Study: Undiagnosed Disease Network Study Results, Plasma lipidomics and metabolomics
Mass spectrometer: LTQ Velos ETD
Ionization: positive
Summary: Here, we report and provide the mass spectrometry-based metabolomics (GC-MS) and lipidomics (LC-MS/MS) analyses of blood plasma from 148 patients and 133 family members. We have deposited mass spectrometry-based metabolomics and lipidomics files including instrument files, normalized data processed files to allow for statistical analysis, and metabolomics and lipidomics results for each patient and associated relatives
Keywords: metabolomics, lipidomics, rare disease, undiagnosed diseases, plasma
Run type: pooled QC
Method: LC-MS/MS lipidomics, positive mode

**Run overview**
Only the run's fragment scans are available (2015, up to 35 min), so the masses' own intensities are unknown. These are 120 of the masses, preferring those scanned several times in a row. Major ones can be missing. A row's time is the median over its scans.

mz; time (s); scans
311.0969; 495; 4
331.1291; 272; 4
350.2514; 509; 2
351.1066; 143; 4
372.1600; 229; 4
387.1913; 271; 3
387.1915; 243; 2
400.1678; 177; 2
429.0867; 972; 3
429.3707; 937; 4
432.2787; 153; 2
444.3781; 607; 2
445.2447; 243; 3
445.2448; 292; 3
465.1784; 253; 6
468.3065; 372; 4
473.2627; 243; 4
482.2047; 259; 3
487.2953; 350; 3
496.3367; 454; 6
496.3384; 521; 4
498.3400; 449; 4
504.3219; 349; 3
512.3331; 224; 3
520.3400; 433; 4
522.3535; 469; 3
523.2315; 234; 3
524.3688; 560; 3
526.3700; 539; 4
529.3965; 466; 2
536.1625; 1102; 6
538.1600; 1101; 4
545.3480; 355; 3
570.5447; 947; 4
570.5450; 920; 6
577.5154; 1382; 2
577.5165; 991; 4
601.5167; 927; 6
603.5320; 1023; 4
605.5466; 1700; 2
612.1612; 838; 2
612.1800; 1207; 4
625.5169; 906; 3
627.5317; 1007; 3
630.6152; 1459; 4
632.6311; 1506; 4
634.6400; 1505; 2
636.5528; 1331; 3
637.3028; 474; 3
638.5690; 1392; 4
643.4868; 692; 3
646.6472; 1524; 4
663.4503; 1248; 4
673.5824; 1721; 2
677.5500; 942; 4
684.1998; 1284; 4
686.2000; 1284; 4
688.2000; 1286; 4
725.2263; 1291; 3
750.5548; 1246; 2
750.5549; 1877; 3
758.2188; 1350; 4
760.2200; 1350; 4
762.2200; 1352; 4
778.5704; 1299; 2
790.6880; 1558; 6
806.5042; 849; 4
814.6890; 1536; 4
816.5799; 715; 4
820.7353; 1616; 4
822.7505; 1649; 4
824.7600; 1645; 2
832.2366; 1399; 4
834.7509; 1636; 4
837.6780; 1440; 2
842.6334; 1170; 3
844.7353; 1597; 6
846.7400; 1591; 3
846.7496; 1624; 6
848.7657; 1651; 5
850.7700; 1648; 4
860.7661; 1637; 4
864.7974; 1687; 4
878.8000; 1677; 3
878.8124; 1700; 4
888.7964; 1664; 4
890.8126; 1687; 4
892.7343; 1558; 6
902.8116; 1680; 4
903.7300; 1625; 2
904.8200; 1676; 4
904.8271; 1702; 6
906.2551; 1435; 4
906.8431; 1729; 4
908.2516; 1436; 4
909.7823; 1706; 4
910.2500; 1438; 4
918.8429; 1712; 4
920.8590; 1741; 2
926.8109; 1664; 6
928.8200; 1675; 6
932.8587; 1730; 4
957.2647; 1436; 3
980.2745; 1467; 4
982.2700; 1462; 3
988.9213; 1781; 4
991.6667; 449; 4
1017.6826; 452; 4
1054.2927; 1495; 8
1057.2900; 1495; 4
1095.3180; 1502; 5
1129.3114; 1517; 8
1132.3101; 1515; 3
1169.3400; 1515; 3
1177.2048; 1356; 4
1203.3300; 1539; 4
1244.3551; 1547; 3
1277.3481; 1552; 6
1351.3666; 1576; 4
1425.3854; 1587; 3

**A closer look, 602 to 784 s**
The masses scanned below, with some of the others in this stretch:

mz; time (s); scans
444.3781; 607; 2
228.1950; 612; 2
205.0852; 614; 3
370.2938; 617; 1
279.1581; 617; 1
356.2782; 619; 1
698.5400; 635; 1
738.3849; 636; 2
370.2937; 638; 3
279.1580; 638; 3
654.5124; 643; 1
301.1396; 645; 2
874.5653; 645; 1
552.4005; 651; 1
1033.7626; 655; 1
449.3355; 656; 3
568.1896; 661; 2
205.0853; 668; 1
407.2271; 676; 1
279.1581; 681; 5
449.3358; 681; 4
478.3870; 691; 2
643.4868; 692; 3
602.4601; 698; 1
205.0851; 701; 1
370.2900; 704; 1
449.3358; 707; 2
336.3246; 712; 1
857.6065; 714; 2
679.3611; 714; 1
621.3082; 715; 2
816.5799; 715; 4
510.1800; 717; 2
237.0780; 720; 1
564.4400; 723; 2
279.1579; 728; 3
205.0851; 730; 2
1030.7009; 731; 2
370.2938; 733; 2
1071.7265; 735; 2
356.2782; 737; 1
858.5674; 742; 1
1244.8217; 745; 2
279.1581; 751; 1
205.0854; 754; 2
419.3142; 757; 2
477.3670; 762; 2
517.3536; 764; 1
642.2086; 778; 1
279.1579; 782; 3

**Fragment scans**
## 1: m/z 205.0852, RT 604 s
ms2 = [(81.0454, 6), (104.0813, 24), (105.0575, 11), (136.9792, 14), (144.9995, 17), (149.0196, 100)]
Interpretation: Best ion formula, uncertain: C12H13O3+. This scan alone may not settle the call. Some main peaks are unassigned, so the spectrum may be mixed.

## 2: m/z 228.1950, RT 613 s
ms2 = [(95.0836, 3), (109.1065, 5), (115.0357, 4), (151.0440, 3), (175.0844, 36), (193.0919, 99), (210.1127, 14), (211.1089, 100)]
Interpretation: Best ion formula, uncertain: C13H26NO2+. This scan alone may not settle the call. Some main peaks are unassigned, so the spectrum may be mixed.

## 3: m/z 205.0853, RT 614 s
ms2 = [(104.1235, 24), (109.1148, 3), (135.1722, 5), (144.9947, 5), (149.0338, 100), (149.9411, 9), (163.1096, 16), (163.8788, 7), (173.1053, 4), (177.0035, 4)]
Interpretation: Best ion formula, uncertain: C12H13O3+. This scan alone may not settle the call. Some main peaks are unassigned, so the spectrum may be mixed.

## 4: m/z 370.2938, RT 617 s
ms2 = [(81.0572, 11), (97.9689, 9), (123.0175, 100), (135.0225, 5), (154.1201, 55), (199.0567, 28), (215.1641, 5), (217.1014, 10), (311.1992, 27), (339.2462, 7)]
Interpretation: Composition C21H40NO4+; not identified further. This scan alone may not settle the call. Some main peaks are unassigned, so the spectrum may be mixed.

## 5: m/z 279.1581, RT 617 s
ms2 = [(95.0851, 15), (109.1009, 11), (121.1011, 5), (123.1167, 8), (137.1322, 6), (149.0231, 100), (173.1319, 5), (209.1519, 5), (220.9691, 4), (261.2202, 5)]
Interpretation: Peaks explained: 149.0231 C8H5O3+, 95.0851 C7H11+. Likely formula C16H22O4 ([M+H]+, ion C16H23O4+). (p = 0.94)

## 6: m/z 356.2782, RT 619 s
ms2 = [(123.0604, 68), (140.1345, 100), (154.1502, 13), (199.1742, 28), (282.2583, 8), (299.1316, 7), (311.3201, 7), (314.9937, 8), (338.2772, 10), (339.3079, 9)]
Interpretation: Best ion formula, uncertain: C20H38NO4+. This scan alone may not settle the call. Some main peaks are unassigned, so the spectrum may be mixed.

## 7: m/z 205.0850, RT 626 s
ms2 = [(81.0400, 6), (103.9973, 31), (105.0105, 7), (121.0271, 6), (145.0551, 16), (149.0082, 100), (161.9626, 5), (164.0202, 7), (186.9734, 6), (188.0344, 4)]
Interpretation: Best ion formula, uncertain: C12H13O3+. This scan alone may not settle the call. Some main peaks are unassigned, so the spectrum may be mixed.

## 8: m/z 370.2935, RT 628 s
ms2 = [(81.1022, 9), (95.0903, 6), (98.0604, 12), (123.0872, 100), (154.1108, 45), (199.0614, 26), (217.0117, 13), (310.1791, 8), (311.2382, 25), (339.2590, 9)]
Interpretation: Best ion formula, uncertain: C21H40NO4+. This scan alone may not settle the call. Some main peaks are unassigned, so the spectrum may be mixed.

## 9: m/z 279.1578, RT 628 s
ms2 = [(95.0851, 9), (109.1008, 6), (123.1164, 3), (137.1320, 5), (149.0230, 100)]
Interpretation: Fragments: 149.0230 C8H5O3+, 137.1320 C10H17+, 109.1008 C8H13+, 95.0851 C7H11+. Tentatively Dibutyl phthalate, CCCCOC(=O)c1ccccc1C(=O)OCCCC or a related isomer (C16H22O4, [M+H]+). (p = 0.51) Class: Benzene and substituted derivatives.

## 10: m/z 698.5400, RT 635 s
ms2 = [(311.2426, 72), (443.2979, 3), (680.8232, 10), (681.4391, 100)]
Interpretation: Best ion formula, uncertain: C36H76NO11+. This scan alone may not settle the call. Some main peaks are unassigned, so the spectrum may be mixed.

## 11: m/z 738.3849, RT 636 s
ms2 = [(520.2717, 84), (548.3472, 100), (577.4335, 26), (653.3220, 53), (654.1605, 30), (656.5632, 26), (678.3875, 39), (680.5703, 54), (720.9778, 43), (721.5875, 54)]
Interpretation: Best ion formula, uncertain: C42H57KN3O6+. Another ion of the same compound would help confirm this.

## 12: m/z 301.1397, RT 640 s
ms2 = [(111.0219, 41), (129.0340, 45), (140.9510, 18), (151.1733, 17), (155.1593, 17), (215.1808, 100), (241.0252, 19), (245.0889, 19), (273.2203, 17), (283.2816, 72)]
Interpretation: Best ion formula, uncertain: C16H22NaO4+. This scan alone may not settle the call.

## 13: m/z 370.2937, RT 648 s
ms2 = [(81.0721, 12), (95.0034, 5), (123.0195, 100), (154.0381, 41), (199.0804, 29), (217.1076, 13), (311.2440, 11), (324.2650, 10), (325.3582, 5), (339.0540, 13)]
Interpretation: Best ion formula, uncertain: C21H40NO4+. This scan alone may not settle the call. Some main peaks are unassigned, so the spectrum may be mixed.

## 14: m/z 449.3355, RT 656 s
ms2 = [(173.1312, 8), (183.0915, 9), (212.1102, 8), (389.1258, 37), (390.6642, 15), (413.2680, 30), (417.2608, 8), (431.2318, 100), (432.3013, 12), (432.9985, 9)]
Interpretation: Best ion formula, uncertain: C26H45N2O4+. This scan alone may not settle the call. Some main peaks are unassigned, so the spectrum may be mixed.

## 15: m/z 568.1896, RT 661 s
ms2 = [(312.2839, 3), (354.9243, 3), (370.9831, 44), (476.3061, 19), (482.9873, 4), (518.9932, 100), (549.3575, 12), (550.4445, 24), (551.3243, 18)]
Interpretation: Reads as siloxane background ion. This scan alone may not settle the call. (p = 0.93)

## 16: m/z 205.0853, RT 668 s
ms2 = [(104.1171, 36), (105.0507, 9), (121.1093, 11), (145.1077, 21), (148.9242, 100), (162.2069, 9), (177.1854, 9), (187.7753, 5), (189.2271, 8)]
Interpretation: Best ion formula, uncertain: C12H13O3+. This scan alone may not settle the call. Some main peaks are unassigned, so the spectrum may be mixed.

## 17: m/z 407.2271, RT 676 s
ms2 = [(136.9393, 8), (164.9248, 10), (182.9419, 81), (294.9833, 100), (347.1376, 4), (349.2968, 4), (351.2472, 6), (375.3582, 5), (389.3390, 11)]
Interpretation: Composition C20H39O4S2+; not identified further. This scan alone may not settle the call. Some main peaks are unassigned, so the spectrum may be mixed.

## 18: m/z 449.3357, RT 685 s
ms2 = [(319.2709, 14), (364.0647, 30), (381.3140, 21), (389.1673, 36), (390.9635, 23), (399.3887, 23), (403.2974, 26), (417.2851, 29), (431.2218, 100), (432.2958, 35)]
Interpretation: Best ion formula, uncertain: C26H45N2O4+. This scan alone may not settle the call. Some main peaks are unassigned, so the spectrum may be mixed.

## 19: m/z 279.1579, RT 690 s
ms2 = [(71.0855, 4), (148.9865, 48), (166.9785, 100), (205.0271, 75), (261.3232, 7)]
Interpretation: Composition C16H23O4+; not identified further. This scan alone may not settle the call. Some main peaks are unassigned, so the spectrum may be mixed.

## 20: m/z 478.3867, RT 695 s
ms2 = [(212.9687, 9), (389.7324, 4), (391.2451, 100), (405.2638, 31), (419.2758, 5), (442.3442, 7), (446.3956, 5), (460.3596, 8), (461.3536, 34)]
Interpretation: Best ion formula, uncertain: C29H52NO4+. This scan alone may not settle the call. Some main peaks are unassigned, so the spectrum may be mixed.

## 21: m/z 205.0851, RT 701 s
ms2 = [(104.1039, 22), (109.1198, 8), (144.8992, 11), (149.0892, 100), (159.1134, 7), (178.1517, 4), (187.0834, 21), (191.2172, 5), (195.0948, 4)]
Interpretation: Best ion formula, uncertain: C12H13O3+. This scan alone may not settle the call. Some main peaks are unassigned, so the spectrum may be mixed.

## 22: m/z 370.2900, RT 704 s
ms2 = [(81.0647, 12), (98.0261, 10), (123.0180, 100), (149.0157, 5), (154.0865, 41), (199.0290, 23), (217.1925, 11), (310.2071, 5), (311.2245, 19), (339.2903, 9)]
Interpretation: Low-mass fragments fit 154.0865 C8H12NO2+, 123.0180 C5H3N2O2+. No formula scored well. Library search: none.

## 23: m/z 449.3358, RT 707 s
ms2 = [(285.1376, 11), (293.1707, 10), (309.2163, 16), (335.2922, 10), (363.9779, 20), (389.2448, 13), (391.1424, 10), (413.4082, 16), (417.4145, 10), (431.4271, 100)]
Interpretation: Best ion formula, uncertain: C26H45N2O4+. This scan alone may not settle the call. Some main peaks are unassigned, so the spectrum may be mixed.

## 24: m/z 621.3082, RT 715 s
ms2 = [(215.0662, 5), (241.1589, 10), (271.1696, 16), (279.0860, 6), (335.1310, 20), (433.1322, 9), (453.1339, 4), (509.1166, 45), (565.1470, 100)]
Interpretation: Composition C33H51O7P2+; not identified further. This scan alone may not settle the call. Some main peaks are unassigned, so the spectrum may be mixed.

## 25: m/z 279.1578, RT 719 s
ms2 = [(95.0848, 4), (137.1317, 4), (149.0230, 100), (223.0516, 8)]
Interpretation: Likely formula C16H22O4 ([M+H]+, ion C16H23O4+). This scan alone may not settle the call. (p = 0.88).
Structure candidates for C16H22O4 [M+H]+, most likely first: Dibutyl phthalate, CCCCOC(=O)c1ccccc1C(=O)OCCCC: 0.27; Diisobutyl phthalate, CC(C)COC(=O)c1ccccc1C(=O)OCC(C)C: 0.05; Octyl hydrogen phthalate, CCCCCCCCOC(=O)c1ccccc1C(=O)O: 0.05; other: 0.63

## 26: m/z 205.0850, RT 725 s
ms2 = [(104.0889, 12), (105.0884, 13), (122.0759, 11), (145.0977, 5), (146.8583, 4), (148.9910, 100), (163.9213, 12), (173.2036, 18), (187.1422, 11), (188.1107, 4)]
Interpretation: Best ion formula, uncertain: C12H13O3+. This scan alone may not settle the call. Some main peaks are unassigned, so the spectrum may be mixed.

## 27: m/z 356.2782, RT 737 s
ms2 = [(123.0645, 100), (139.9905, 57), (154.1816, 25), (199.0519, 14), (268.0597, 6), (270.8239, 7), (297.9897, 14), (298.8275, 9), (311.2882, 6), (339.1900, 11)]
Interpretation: Best ion formula, uncertain: C20H38NO4+.

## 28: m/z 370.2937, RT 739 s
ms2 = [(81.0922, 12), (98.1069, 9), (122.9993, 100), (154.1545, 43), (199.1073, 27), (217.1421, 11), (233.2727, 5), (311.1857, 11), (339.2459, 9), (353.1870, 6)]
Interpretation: Best ion formula, uncertain: C21H40NO4+. This scan alone may not settle the call. Some main peaks are unassigned, so the spectrum may be mixed.

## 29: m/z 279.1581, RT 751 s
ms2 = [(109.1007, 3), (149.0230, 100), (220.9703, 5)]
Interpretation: Likely formula C16H22O4 ([M+H]+, ion C16H23O4+). (p = 0.95)

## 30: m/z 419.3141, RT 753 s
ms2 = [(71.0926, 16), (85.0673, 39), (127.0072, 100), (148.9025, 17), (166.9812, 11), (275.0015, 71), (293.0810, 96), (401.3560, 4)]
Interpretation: Best ion formula, uncertain: C26H43O4+. This scan alone may not settle the call. Some main peaks are unassigned, so the spectrum may be mixed.

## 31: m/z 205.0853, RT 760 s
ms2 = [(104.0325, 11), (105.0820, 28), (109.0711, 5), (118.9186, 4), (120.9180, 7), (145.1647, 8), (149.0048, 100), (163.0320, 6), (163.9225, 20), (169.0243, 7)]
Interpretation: Best ion formula, uncertain: C12H13O3+. This scan alone may not settle the call. Some main peaks are unassigned, so the spectrum may be mixed.

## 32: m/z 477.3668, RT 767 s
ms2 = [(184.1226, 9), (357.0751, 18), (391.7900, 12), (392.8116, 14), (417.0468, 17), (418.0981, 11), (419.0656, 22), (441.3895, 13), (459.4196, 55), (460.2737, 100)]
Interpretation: Best ion formula, uncertain: C28H49N2O4+. This scan alone may not settle the call. Some main peaks are unassigned, so the spectrum may be mixed.

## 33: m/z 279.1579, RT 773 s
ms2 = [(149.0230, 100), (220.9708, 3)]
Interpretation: Likely formula C16H22O4 ([M+H]+, ion C16H23O4+). (p = 0.95)

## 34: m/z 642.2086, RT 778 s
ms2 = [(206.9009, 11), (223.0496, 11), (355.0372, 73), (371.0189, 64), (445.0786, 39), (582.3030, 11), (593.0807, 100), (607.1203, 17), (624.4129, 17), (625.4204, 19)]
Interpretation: Reads as siloxane background ion. This scan alone may not settle the call. (p = 0.93)

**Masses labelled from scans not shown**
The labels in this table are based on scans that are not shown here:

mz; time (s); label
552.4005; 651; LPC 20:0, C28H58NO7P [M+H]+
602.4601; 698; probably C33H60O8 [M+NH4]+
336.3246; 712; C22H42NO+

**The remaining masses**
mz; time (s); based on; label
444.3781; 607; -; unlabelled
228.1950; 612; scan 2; tentatively C13H26NO2+ (the spectrum may be mixed)
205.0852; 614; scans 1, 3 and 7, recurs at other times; tentatively C12H13O3+ (the spectrum may be mixed) (perhaps background, or a peak's tail)
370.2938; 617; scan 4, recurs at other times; probably C21H40NO4+ (the spectrum may be mixed) (perhaps background, or a peak's tail)
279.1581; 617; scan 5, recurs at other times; probably C16H22O4 [M+H]+ (perhaps background, or a peak's tail)
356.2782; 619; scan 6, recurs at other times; tentatively C20H38NO4+ (the spectrum may be mixed) (perhaps background, or a peak's tail)
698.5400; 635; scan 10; tentatively C36H76NO11+ (the spectrum may be mixed)
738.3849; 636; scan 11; tentatively C42H57KN3O6+
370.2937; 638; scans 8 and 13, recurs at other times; tentatively C21H40NO4+ (the spectrum may be mixed) (perhaps background, or a peak's tail)
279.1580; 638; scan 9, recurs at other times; tentatively Dibutyl phthalate or an isomer, C16H22O4 [M+H]+, usually a lab contaminant (perhaps background, or a peak's tail)
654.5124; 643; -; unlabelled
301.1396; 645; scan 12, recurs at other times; tentatively C16H22NaO4+ (perhaps background, or a peak's tail)
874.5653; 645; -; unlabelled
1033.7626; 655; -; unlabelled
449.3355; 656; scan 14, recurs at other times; tentatively C26H45N2O4+ (the spectrum may be mixed) (perhaps background, or a peak's tail)
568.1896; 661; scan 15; probably a siloxane background ion
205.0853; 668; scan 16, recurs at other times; tentatively C12H13O3+ (the spectrum may be mixed) (perhaps background, or a peak's tail)
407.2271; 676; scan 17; probably C20H39O4S2+ (the spectrum may be mixed)
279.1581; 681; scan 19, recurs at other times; probably C16H23O4+ (the spectrum may be mixed) (perhaps background, or a peak's tail)
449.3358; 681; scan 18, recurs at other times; tentatively C26H45N2O4+ (the spectrum may be mixed) (perhaps background, or a peak's tail)
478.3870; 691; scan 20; tentatively C29H52NO4+ (the spectrum may be mixed)
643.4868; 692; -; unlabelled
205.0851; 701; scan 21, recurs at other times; tentatively C12H13O3+ (the spectrum may be mixed) (perhaps background, or a peak's tail)
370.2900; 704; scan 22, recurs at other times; unlabelled (perhaps background, or a peak's tail)
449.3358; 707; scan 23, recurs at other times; tentatively C26H45N2O4+ (the spectrum may be mixed) (perhaps background, or a peak's tail)
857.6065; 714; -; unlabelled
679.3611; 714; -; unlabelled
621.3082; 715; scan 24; probably C33H51O7P2+ (the spectrum may be mixed)
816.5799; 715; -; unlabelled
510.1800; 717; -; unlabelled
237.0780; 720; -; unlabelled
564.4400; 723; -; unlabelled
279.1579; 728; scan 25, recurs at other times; probably C16H22O4 [M+H]+ (perhaps background, or a peak's tail)
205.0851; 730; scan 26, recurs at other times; tentatively C12H13O3+ (the spectrum may be mixed) (perhaps background, or a peak's tail)
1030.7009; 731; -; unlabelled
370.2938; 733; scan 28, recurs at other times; tentatively C21H40NO4+ (the spectrum may be mixed) (perhaps background, or a peak's tail)
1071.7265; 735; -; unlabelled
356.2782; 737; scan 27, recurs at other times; tentatively C20H38NO4+ (perhaps background, or a peak's tail)
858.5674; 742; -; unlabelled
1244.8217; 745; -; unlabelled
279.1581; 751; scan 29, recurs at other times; probably C16H22O4 [M+H]+ (perhaps background, or a peak's tail)
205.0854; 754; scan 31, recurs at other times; tentatively C12H13O3+ (the spectrum may be mixed) (perhaps background, or a peak's tail)
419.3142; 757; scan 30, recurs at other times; tentatively C26H43O4+ (the spectrum may be mixed) (perhaps background, or a peak's tail)
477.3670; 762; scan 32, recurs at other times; tentatively C28H49N2O4+ (the spectrum may be mixed) (perhaps background, or a peak's tail)
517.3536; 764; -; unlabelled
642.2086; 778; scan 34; probably a siloxane background ion
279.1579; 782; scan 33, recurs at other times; probably C16H22O4 [M+H]+ (perhaps background, or a peak's tail)